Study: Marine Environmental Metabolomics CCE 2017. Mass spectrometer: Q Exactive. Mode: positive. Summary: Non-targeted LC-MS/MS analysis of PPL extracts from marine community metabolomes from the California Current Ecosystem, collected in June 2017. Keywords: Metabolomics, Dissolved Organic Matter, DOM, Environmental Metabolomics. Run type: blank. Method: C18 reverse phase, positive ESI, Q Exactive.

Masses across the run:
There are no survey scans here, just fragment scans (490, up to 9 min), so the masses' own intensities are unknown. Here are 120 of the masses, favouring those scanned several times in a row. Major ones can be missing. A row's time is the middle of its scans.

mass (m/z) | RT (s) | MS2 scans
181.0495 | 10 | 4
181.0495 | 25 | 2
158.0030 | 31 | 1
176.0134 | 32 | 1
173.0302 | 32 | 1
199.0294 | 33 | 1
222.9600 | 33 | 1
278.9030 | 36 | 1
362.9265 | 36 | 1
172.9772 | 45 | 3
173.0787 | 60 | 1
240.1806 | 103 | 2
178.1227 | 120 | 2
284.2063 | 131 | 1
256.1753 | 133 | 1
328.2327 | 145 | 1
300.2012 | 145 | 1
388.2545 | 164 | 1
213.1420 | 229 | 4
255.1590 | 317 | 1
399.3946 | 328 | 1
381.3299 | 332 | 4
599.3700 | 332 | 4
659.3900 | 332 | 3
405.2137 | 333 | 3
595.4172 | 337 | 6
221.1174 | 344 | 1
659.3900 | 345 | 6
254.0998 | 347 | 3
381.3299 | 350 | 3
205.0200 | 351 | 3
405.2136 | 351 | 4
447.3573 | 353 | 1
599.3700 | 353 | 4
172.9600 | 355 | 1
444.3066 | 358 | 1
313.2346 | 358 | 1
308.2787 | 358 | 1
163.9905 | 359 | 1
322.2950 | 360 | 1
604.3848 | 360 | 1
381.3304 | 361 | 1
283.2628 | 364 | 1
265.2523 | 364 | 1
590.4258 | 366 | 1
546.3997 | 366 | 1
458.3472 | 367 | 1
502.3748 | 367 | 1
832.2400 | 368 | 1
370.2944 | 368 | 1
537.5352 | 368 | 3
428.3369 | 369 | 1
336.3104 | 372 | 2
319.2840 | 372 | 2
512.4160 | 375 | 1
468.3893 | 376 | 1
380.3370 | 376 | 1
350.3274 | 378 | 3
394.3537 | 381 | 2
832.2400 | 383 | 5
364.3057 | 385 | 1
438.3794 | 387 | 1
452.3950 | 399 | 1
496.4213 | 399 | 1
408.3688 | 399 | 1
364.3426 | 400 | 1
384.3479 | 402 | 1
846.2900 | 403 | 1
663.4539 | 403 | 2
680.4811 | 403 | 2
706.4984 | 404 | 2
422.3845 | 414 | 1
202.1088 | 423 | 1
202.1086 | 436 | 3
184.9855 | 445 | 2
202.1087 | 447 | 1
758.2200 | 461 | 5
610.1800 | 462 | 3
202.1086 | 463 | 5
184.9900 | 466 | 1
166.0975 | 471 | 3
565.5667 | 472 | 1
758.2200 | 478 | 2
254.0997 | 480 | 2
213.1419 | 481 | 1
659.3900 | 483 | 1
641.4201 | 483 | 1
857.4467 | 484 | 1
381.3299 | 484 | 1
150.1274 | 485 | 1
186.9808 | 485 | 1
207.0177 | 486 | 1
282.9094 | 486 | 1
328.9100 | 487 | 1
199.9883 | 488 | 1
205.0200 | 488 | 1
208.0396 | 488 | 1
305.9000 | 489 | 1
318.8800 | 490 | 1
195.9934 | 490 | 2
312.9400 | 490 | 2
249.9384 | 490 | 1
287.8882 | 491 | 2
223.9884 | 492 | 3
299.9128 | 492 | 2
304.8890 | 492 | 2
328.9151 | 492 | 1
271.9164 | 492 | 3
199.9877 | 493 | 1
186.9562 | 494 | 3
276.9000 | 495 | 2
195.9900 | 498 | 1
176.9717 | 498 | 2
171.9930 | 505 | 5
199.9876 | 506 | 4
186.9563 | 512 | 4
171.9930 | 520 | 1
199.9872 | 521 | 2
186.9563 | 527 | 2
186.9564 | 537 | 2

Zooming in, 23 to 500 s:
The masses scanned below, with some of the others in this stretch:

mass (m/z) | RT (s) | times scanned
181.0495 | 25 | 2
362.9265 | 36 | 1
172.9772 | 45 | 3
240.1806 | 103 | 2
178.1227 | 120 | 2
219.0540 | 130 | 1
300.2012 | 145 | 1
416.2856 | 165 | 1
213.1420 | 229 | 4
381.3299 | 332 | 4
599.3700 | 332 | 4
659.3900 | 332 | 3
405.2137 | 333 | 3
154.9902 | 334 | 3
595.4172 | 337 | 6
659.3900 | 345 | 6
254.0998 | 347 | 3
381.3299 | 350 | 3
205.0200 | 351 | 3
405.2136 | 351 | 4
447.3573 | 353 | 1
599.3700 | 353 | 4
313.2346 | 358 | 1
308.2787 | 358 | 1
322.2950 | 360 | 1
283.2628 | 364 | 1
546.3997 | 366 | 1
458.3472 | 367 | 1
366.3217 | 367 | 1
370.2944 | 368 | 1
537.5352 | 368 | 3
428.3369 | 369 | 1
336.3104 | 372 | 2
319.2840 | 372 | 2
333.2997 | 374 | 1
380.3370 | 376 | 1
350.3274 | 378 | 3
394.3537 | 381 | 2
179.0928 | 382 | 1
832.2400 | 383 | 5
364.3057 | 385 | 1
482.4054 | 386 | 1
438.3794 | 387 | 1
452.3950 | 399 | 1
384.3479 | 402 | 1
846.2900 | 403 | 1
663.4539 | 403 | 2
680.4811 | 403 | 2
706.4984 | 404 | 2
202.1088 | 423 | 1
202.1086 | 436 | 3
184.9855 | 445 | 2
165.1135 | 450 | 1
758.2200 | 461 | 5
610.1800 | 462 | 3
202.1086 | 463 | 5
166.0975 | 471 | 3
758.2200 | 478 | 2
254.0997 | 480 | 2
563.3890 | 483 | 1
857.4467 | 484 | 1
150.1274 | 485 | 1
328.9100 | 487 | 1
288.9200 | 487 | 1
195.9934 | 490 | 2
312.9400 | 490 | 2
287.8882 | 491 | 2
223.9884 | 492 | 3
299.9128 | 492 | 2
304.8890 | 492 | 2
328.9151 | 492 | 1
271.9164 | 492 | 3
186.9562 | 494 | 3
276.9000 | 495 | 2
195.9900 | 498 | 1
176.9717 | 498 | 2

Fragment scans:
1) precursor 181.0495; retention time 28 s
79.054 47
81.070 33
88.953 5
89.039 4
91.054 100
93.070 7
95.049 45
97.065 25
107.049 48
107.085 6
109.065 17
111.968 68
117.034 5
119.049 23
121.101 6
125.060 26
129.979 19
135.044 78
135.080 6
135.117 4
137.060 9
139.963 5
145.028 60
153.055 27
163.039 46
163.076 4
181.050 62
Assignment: Ion formula C9H9O4+; adduct and structure open.
Peak formulas, by exact mass: 79.054: C6H7+; 81.070: C6H9+ loss of C3O4; 89.039: C7H5+ loss of C2H4O4; 91.054: C7H7+ loss of C2H2O4; 93.070: C7H9+ loss of C2O4; 95.049: C6H7O+ loss of C3H2O3; 97.065: C6H9O+ loss of C3O3; 107.049: C7H7O+ loss of C2H2O3; 109.065: C7H9O+ loss of C2O3; 117.034: C8H5O+ loss of CH2O2 + H2O; 119.049: C8H7O+ loss of CH2O3; 125.060: C7H9O2+ loss of C2O2; 135.044: C8H7O2+ loss of CH2O2; 137.060: C8H9O2+ loss of CO2; 145.028: C9H5O2+ loss of 2 H2O; 153.055: C8H9O3+ loss of CO; 163.039: C9H7O3+ loss of H2O; 181.050: C9H9O4+ precursor

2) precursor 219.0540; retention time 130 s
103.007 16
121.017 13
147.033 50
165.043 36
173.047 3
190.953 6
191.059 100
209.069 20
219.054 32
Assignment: Probably not a sample metabolite as such: calcium adduct ion, CaC7H15O5+.

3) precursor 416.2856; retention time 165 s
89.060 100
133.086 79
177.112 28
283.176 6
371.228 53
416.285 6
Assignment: Ion C18H42NO9+, likely [M+NH4]+ of C18H38O9; structure open.
Peak formulas, by exact mass: 89.060: C4H9O2+; 133.086: C6H13O3+; 177.112: C8H17O4+; 283.176: C12H27O7+; 371.228: C16H35O9+ loss of C2H7N; 416.285: C18H42NO9+ precursor
Candidates for C18H38O9 [M+NH4]+, with the chance of each: 3,6,9,12,15,18,21,24-octaoxahexacosan-1-ol, CCOCCOCCOCCOCCOCCOCCOCCOCCO (41%); not listed (59%)

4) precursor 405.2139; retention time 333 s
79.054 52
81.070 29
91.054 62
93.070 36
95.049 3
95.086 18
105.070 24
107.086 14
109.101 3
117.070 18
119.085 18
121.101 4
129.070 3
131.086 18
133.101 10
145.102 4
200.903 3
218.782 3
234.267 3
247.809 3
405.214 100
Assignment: Small ions: 145.102 C11H13+, 133.101 C10H13+, 131.086 C10H11+, 129.070 C10H9+, 121.101 C9H13+, 119.085 C9H11+, 117.070 C9H9+, 107.086 C8H11+, 105.070 C8H9+, 95.086 C7H11+, 93.070 C7H9+, 91.054 C7H7+, 81.070 C6H9+, 79.054 C6H7+. Possible markers: 91.054 (benzyl or tropylium).

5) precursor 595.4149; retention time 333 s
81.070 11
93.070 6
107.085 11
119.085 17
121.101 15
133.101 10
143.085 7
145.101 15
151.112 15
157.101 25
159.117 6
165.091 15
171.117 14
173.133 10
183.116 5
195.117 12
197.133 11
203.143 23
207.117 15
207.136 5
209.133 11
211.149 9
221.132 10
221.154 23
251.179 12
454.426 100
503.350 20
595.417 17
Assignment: Small ions: 173.133 C13H17+, 171.117 C13H15+, 159.117 C12H15+, 157.101 C12H13+, 151.112 C10H15O+, 145.101 C11H13+, 143.085 C11H11+, 133.101 C10H13+, 121.101 C9H13+, 119.085 C9H11+, 107.085 C8H11+, 93.070 C7H9+, 81.070 C6H9+. Formula candidates: C29H59N2O10+, score 0.09.

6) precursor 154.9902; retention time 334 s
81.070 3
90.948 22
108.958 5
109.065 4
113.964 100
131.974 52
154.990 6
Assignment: Likely inorganic or metal-containing ion.

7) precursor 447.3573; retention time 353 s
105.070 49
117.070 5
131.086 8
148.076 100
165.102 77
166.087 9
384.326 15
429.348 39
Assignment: Ion C27H47N2O3+, likely [M+H]+ of C27H46N2O3; structure open.
Peak formulas, by exact mass: 105.070: C8H9+; 117.070: C9H9+; 131.086: C10H11+; 148.076: C9H10NO+; 165.102: C9H13N2O+; 166.087: C9H12NO2+; 384.326: C26H42NO+ loss of CH5NO2; 429.348: C27H45N2O2+ loss of H2O

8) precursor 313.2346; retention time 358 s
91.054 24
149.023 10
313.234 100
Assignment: Ion C16H34NaO4+, likely [M+Na]+ of C16H34O4; structure open. Another ion of the same compound would help confirm this.
Peak formulas, by exact mass: 91.054: C7H7+; 313.234: C16H34NaO4+ precursor

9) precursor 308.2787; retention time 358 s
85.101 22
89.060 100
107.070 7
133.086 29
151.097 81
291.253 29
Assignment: Comes out with scan 8, and the two masses fit one molecule, C16H34O4, as [M+Na]+ there and [M+NH4]+ here. [M+NH4]+ of C16H34O4; a weak lead is 2-[2-(2-decoxyethoxy)ethoxy]ethanol, CCCCCCCCCCOCCOCCOCCO or something close to it. Class: Organooxygen compounds.
Peak formulas, by exact mass: 85.101: C6H13+; 107.070: C4H11O3+; 151.097: C6H15O4+; 291.253: C16H35O4+ loss of NH3

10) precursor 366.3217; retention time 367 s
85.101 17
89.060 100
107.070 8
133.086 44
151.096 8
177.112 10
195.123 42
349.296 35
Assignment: Ion C19H44NO5+, likely [M+NH4]+ of C19H40O5; structure open. Class: Organooxygen compounds.
Peak formulas, by exact mass: 85.101: C6H13+; 107.070: C4H11O3+; 151.096: C6H15O4+; 195.123: C8H19O5+; 349.296: C19H41O5+ loss of NH3
Candidates for C19H40O5 [M+NH4]+, with the chance of each: 2-[2-[2-(2-undecoxyethoxy)ethoxy]ethoxy]ethanol, CCCCCCCCCCCOCCOCCOCCOCCO (49%); not listed (51%)

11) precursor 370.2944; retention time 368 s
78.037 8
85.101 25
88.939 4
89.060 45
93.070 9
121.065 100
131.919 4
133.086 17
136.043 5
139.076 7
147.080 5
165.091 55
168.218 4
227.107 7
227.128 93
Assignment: Ion C21H40NO4+, likely [M+NH4]+ of C21H36O4; structure open.
Peak formulas, by exact mass: 85.101: C6H13+; 93.070: C7H9+; 121.065: C8H9O+; 139.076: C8H11O2+; 147.080: C10H11O+; 165.091: C10H13O2+; 227.128: C12H19O4+
Candidates for C21H36O4 [M+NH4]+, with the chance of each: CCCCCCC(C)(C)c1ccc(OCCOCCOCCO)cc1 (29%); not listed (71%)

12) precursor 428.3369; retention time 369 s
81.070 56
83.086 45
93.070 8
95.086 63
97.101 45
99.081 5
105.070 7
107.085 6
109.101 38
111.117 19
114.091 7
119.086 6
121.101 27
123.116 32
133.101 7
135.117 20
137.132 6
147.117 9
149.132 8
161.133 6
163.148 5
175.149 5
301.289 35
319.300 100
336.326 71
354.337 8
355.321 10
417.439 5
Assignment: Ion formula C24H46NO5+; adduct and structure open.
Peak formulas, by exact mass: 81.070: C6H9+; 83.086: C6H11+; 93.070: C7H9+; 95.086: C7H11+; 97.101: C7H13+; 99.081: C6H11O+; 105.070: C8H9+; 107.085: C8H11+; 109.101: C8H13+; 111.117: C8H15+; 114.091: C6H12NO+; 119.086: C9H11+; 121.101: C9H13+; 123.116: C9H15+; 133.101: C10H13+; 135.117: C10H15+; 137.132: C10H17+; 147.117: C11H15+; 149.132: C11H17+; 161.133: C12H17+; 163.148: C12H19+; 175.149: C13H19+; 301.289: C22H37+; 319.300: C22H39O+; 336.326: C22H42NO+ loss of C2H4O4; 354.337: C22H44NO2+ loss of C2H2O3; 355.321: C22H43O3+ loss of C2H3NO2

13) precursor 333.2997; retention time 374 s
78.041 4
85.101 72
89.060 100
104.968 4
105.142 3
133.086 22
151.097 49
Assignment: Ion formula C19H41O4+; adduct and structure open.
Peak formulas, by exact mass: 85.101: C6H13+; 151.097: C6H15O4+

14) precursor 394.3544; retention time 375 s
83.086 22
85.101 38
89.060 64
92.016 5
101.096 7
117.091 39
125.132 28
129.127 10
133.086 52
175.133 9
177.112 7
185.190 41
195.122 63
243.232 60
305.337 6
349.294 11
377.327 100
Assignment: Ion C21H48NO5+, likely [M+NH4]+ of C21H44O5; structure open.
Peak formulas, by exact mass: 83.086: C6H11+; 85.101: C6H13+; 101.096: C6H13O+; 117.091: C6H13O2+; 125.132: C9H17+; 129.127: C8H17O+; 175.133: C9H19O3+; 185.190: C12H25O+; 195.122: C8H19O5+; 349.294: C19H41O5+ loss of C2H7N; 377.327: C21H45O5+ loss of NH3
Candidates for C21H44O5 [M+NH4]+, with the chance of each: 2-[2-[2-(2-tridecoxyethoxy)ethoxy]ethoxy]ethanol, CCCCCCCCCCCCCOCCOCCOCCOCCO (21%); not listed (79%)

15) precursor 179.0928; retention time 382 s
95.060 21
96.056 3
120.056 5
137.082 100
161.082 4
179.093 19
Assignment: Ion formula C8H11N4O+; adduct and structure open.
Peak formulas, by exact mass: 95.060: C5H7N2+ loss of C3H4N2O; 120.056: C6H6N3+ loss of C2H5NO; 137.082: C6H9N4+ loss of C2H2O; 179.093: C8H11N4O+ precursor

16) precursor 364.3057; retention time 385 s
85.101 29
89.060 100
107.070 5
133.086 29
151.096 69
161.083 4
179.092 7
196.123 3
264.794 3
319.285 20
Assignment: Ion formula C19H42NO5+; adduct and structure open.
Peak formulas, by exact mass: 85.101: C6H13+; 107.070: C4H11O3+; 151.096: C6H15O4+; 179.092: C7H15O5+; 319.285: C18H39O4+ loss of CH3NO

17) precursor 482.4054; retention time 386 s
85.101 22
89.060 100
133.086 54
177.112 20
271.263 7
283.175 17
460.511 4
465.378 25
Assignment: Ion C25H56NO7+, likely [M+NH4]+ of C25H52O7; structure open. Class: Organooxygen compounds.
Peak formulas, by exact mass: 85.101: C6H13+; 283.175: C12H27O7+; 465.378: C25H53O7+ loss of NH3

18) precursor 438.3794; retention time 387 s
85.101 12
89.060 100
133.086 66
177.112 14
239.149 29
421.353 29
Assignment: Ion C23H52NO6+, likely [M+NH4]+ of C23H48O6; structure open.
Peak formulas, by exact mass: 85.101: C6H13+; 239.149: C10H23O6+; 421.353: C23H49O6+ loss of NH3

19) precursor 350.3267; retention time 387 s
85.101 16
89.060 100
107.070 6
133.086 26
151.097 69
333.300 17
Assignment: [M+NH4]+ of C19H40O4; a weak lead is 2-[2-(2-tridecoxyethoxy)ethoxy]ethanol, CCCCCCCCCCCCCOCCOCCOCCO or something close to it.
Peak formulas, by exact mass: 85.101: C6H13+; 107.070: C4H11O3+; 151.097: C6H15O4+; 333.300: C19H41O4+ loss of NH3

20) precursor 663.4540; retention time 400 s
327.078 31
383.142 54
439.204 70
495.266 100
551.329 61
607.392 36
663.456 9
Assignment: Neutral formula C42H63O4P ([M+H]+); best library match Tris(2,4-di-tert-butylphenyl)phosphate, SMILES CC(C)(C)c1ccc(OP(=O)(Oc2ccc(C(C)(C)C)cc2C(C)(C)C)Oc2ccc(C(C)(C)C)cc2C(C)(C)C)c(C(C)(C)C)c1.
Peak formulas, by exact mass: 383.142: C22H24O4P+; 439.204: C26H32O4P+; 495.266: C30H40O4P+; 551.329: C34H48O4P+; 607.392: C38H56O4P+ loss of C4H8; 663.456: C42H64O4P+ precursor

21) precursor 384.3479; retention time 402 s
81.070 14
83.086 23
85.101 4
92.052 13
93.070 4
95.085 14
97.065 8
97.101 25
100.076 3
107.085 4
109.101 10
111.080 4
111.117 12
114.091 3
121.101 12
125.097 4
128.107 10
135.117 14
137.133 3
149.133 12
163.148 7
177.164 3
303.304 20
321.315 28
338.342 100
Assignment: Ion C23H46NO3+, likely [M+H]+ of C23H45NO3; structure open.
Peak formulas, by exact mass: 81.070: C6H9+; 83.086: C6H11+; 85.101: C6H13+; 95.085: C7H11+; 97.065: C6H9O+; 97.101: C7H13+; 109.101: C8H13+; 111.117: C8H15+; 121.101: C9H13+; 125.097: C8H13O+; 128.107: C7H14NO+; 135.117: C10H15+; 149.133: C11H17+; 163.148: C12H19+; 303.304: C22H39+; 321.315: C22H41O+ loss of CH5NO2; 338.342: C22H44NO+ loss of CH2O2
Candidates for C23H45NO3 [M+H]+, with the chance of each: 23-amino-23-oxotricosanoic acid, NC(=O)CCCCCCCCCCCCCCCCCCCCCC(=O)O (14%); not listed (86%)

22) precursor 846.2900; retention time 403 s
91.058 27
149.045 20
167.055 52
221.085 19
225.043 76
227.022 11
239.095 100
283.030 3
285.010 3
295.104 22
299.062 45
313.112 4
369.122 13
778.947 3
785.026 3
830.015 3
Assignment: Likely siloxane background ion.

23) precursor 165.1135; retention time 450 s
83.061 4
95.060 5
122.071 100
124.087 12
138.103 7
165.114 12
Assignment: Ion formula C8H13N4+; adduct and structure open.
Peak formulas, by exact mass: 95.060: C5H7N2+ loss of C3H6N2; 122.071: C6H8N3+ loss of C2H5N; 124.087: C6H10N3+ loss of C2H3N; 138.103: C7H12N3+ loss of HCN; 165.114: C8H13N4+ precursor

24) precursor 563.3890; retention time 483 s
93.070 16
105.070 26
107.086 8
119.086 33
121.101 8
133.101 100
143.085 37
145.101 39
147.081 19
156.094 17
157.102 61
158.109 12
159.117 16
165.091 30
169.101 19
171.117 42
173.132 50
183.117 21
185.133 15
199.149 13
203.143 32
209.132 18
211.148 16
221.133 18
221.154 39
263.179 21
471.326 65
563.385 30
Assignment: Ion C40H51O2+, likely [M+H]+ of C40H50O2; structure open.
Peak formulas, by exact mass: 93.070: C7H9+; 105.070: C8H9+; 107.086: C8H11+; 119.086: C9H11+; 121.101: C9H13+; 133.101: C10H13+; 143.085: C11H11+; 145.101: C11H13+; 147.081: C10H11O+; 156.094: C12H12+•; 157.102: C12H13+; 158.109: C12H14+•; 159.117: C12H15+; 165.091: C10H13O2+; 169.101: C13H13+; 171.117: C13H15+; 173.132: C13H17+; 183.117: C14H15+; 185.133: C14H17+; 199.149: C15H19+; 203.143: C14H19O+; 209.132: C16H17+; 211.148: C16H19+; 221.133: C17H17+; 221.154: C14H21O2+; 263.179: C20H23+; 471.326: C33H43O2+ loss of C7H8; 563.385: C40H51O2+ precursor

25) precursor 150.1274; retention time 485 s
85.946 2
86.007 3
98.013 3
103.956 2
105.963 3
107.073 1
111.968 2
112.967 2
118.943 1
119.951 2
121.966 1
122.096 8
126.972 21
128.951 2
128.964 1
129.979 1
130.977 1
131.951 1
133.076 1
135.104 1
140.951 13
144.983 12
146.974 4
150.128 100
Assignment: Best ion formula, uncertain: C10H16N+.

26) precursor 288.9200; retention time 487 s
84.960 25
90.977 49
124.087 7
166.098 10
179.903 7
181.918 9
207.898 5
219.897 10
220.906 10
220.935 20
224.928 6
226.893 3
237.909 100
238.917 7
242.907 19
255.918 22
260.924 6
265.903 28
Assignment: Likely inorganic or metal-containing ion.

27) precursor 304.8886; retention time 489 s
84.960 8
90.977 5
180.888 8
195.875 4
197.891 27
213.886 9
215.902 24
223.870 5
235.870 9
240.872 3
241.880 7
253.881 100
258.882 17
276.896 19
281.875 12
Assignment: Likely inorganic or metal-containing ion.

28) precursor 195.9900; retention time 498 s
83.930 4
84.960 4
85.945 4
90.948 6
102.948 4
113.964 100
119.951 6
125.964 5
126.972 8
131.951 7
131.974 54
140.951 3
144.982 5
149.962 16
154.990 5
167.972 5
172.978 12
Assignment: Likely inorganic or metal-containing ion.

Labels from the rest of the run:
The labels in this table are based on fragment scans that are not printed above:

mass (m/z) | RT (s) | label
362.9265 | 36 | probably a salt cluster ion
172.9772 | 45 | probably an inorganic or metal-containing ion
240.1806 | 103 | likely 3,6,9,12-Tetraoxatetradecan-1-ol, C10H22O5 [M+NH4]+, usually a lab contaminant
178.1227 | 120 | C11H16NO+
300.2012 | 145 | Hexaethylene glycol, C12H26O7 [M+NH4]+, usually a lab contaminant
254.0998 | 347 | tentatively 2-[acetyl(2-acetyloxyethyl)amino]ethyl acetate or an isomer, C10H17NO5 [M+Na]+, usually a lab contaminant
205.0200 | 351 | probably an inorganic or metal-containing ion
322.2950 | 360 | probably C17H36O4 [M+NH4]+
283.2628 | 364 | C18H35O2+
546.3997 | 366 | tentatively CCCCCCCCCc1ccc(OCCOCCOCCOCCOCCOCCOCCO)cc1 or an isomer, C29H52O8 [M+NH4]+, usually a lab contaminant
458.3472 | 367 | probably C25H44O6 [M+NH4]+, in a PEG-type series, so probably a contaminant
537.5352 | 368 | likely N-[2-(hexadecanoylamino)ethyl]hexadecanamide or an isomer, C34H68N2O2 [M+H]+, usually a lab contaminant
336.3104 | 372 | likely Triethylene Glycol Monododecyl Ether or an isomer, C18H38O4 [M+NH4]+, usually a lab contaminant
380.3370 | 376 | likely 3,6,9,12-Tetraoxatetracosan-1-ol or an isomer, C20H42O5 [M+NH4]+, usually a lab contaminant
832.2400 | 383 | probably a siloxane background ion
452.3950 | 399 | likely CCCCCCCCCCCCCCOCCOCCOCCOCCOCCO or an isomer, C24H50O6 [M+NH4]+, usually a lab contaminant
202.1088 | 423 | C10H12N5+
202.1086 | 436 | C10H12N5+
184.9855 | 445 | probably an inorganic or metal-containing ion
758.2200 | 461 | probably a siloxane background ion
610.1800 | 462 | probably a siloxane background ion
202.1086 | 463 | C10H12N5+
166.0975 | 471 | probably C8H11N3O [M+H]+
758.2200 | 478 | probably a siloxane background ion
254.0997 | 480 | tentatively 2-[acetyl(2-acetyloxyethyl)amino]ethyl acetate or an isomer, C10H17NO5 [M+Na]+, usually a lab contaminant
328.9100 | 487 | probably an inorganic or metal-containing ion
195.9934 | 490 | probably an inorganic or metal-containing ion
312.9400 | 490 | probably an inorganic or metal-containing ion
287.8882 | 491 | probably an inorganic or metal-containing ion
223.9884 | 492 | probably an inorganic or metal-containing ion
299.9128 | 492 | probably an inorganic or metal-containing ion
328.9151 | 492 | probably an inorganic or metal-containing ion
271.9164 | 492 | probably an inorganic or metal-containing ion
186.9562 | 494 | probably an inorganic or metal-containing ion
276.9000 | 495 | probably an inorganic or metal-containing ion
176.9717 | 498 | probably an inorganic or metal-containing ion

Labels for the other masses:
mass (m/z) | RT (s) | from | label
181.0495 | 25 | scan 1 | C9H9O4+
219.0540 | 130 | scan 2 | probably a calcium adduct ion
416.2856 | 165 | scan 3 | probably C18H38O9 [M+NH4]+
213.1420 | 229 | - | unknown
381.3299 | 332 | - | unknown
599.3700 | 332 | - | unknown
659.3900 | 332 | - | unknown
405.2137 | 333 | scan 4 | unknown
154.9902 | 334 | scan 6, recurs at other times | probably an inorganic or metal-containing ion (perhaps background, or a peak's tail)
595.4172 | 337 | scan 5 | unknown
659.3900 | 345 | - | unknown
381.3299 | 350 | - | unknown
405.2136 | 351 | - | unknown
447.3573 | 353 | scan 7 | probably C27H46N2O3 [M+H]+
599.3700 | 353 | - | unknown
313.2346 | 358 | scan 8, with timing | probably [M+Na]+ of the molecule that gives 308.2787 (tentatively 2-[2-(2-decoxyethoxy)ethoxy]ethanol or an isomer), usually a lab contaminant
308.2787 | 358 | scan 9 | tentatively 2-[2-(2-decoxyethoxy)ethoxy]ethanol or an isomer, C16H34O4 [M+NH4]+, usually a lab contaminant
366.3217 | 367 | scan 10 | probably C19H40O5 [M+NH4]+
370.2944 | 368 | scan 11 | probably C21H36O4 [M+NH4]+, in a PEG-type series, so probably a contaminant
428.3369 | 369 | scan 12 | C24H46NO5+
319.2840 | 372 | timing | probably [M+H]+ of the molecule that gives 336.3104 (likely Triethylene Glycol Monododecyl Ether or an isomer), usually a lab contaminant
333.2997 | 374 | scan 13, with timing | probably [M+H]+ of the molecule that gives 350.3274 (tentatively 2-[2-(2-tridecoxyethoxy)ethoxy]ethanol or an isomer), usually a lab contaminant
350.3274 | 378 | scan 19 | tentatively 2-[2-(2-tridecoxyethoxy)ethoxy]ethanol or an isomer, C19H40O4 [M+NH4]+, usually a lab contaminant
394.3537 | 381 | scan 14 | probably C21H44O5 [M+NH4]+
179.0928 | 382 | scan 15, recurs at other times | C8H11N4O+ (perhaps background, or a peak's tail)
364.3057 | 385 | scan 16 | C19H42NO5+
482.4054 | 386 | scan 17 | probably C25H52O7 [M+NH4]+
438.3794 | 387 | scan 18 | probably C23H48O6 [M+NH4]+
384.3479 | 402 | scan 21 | probably C23H45NO3 [M+H]+
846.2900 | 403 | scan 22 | probably a siloxane background ion
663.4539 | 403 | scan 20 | putatively Tris(2,4-di-tert-butylphenyl)phosphate, C42H63O4P [M+H]+, usually a lab contaminant
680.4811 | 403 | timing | probably [M+NH4]+ of the molecule that gives 663.4539 (putatively Tris(2,4-di-tert-butylphenyl)phosphate), usually a lab contaminant
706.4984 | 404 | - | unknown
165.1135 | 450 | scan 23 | C8H13N4+
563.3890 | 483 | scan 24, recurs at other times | probably C40H50O2 [M+H]+ (perhaps background, or a peak's tail)
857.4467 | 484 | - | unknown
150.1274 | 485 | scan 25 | tentatively C10H16N+
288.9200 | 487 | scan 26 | probably an inorganic or metal-containing ion
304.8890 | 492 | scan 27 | probably an inorganic or metal-containing ion
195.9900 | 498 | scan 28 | probably an inorganic or metal-containing ion

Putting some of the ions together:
- At 358 s, 2 masses probably come from one molecule, tentatively 2-[2-(2-decoxyethoxy)ethoxy]ethanol or an isomer (C16H34O4), usually a lab contaminant: 308.2787 [M+NH4]+ and 313.2346 [M+Na]+.
- At 372 s, 2 masses probably come from one molecule, likely Triethylene Glycol Monododecyl Ether or an isomer (C18H38O4), usually a lab contaminant: 336.3104 [M+NH4]+ and 319.2840 [M+H]+.
- At 378 s, 2 masses probably come from one molecule, tentatively 2-[2-(2-tridecoxyethoxy)ethoxy]ethanol or an isomer (C19H40O4), usually a lab contaminant: 350.3274 [M+NH4]+ and 333.2997 [M+H]+.
- At 403 s, 2 masses probably come from one molecule, putatively Tris(2,4-di-tert-butylphenyl)phosphate (C42H63O4P), usually a lab contaminant: 663.4539 [M+H]+ and 680.4811 [M+NH4]+.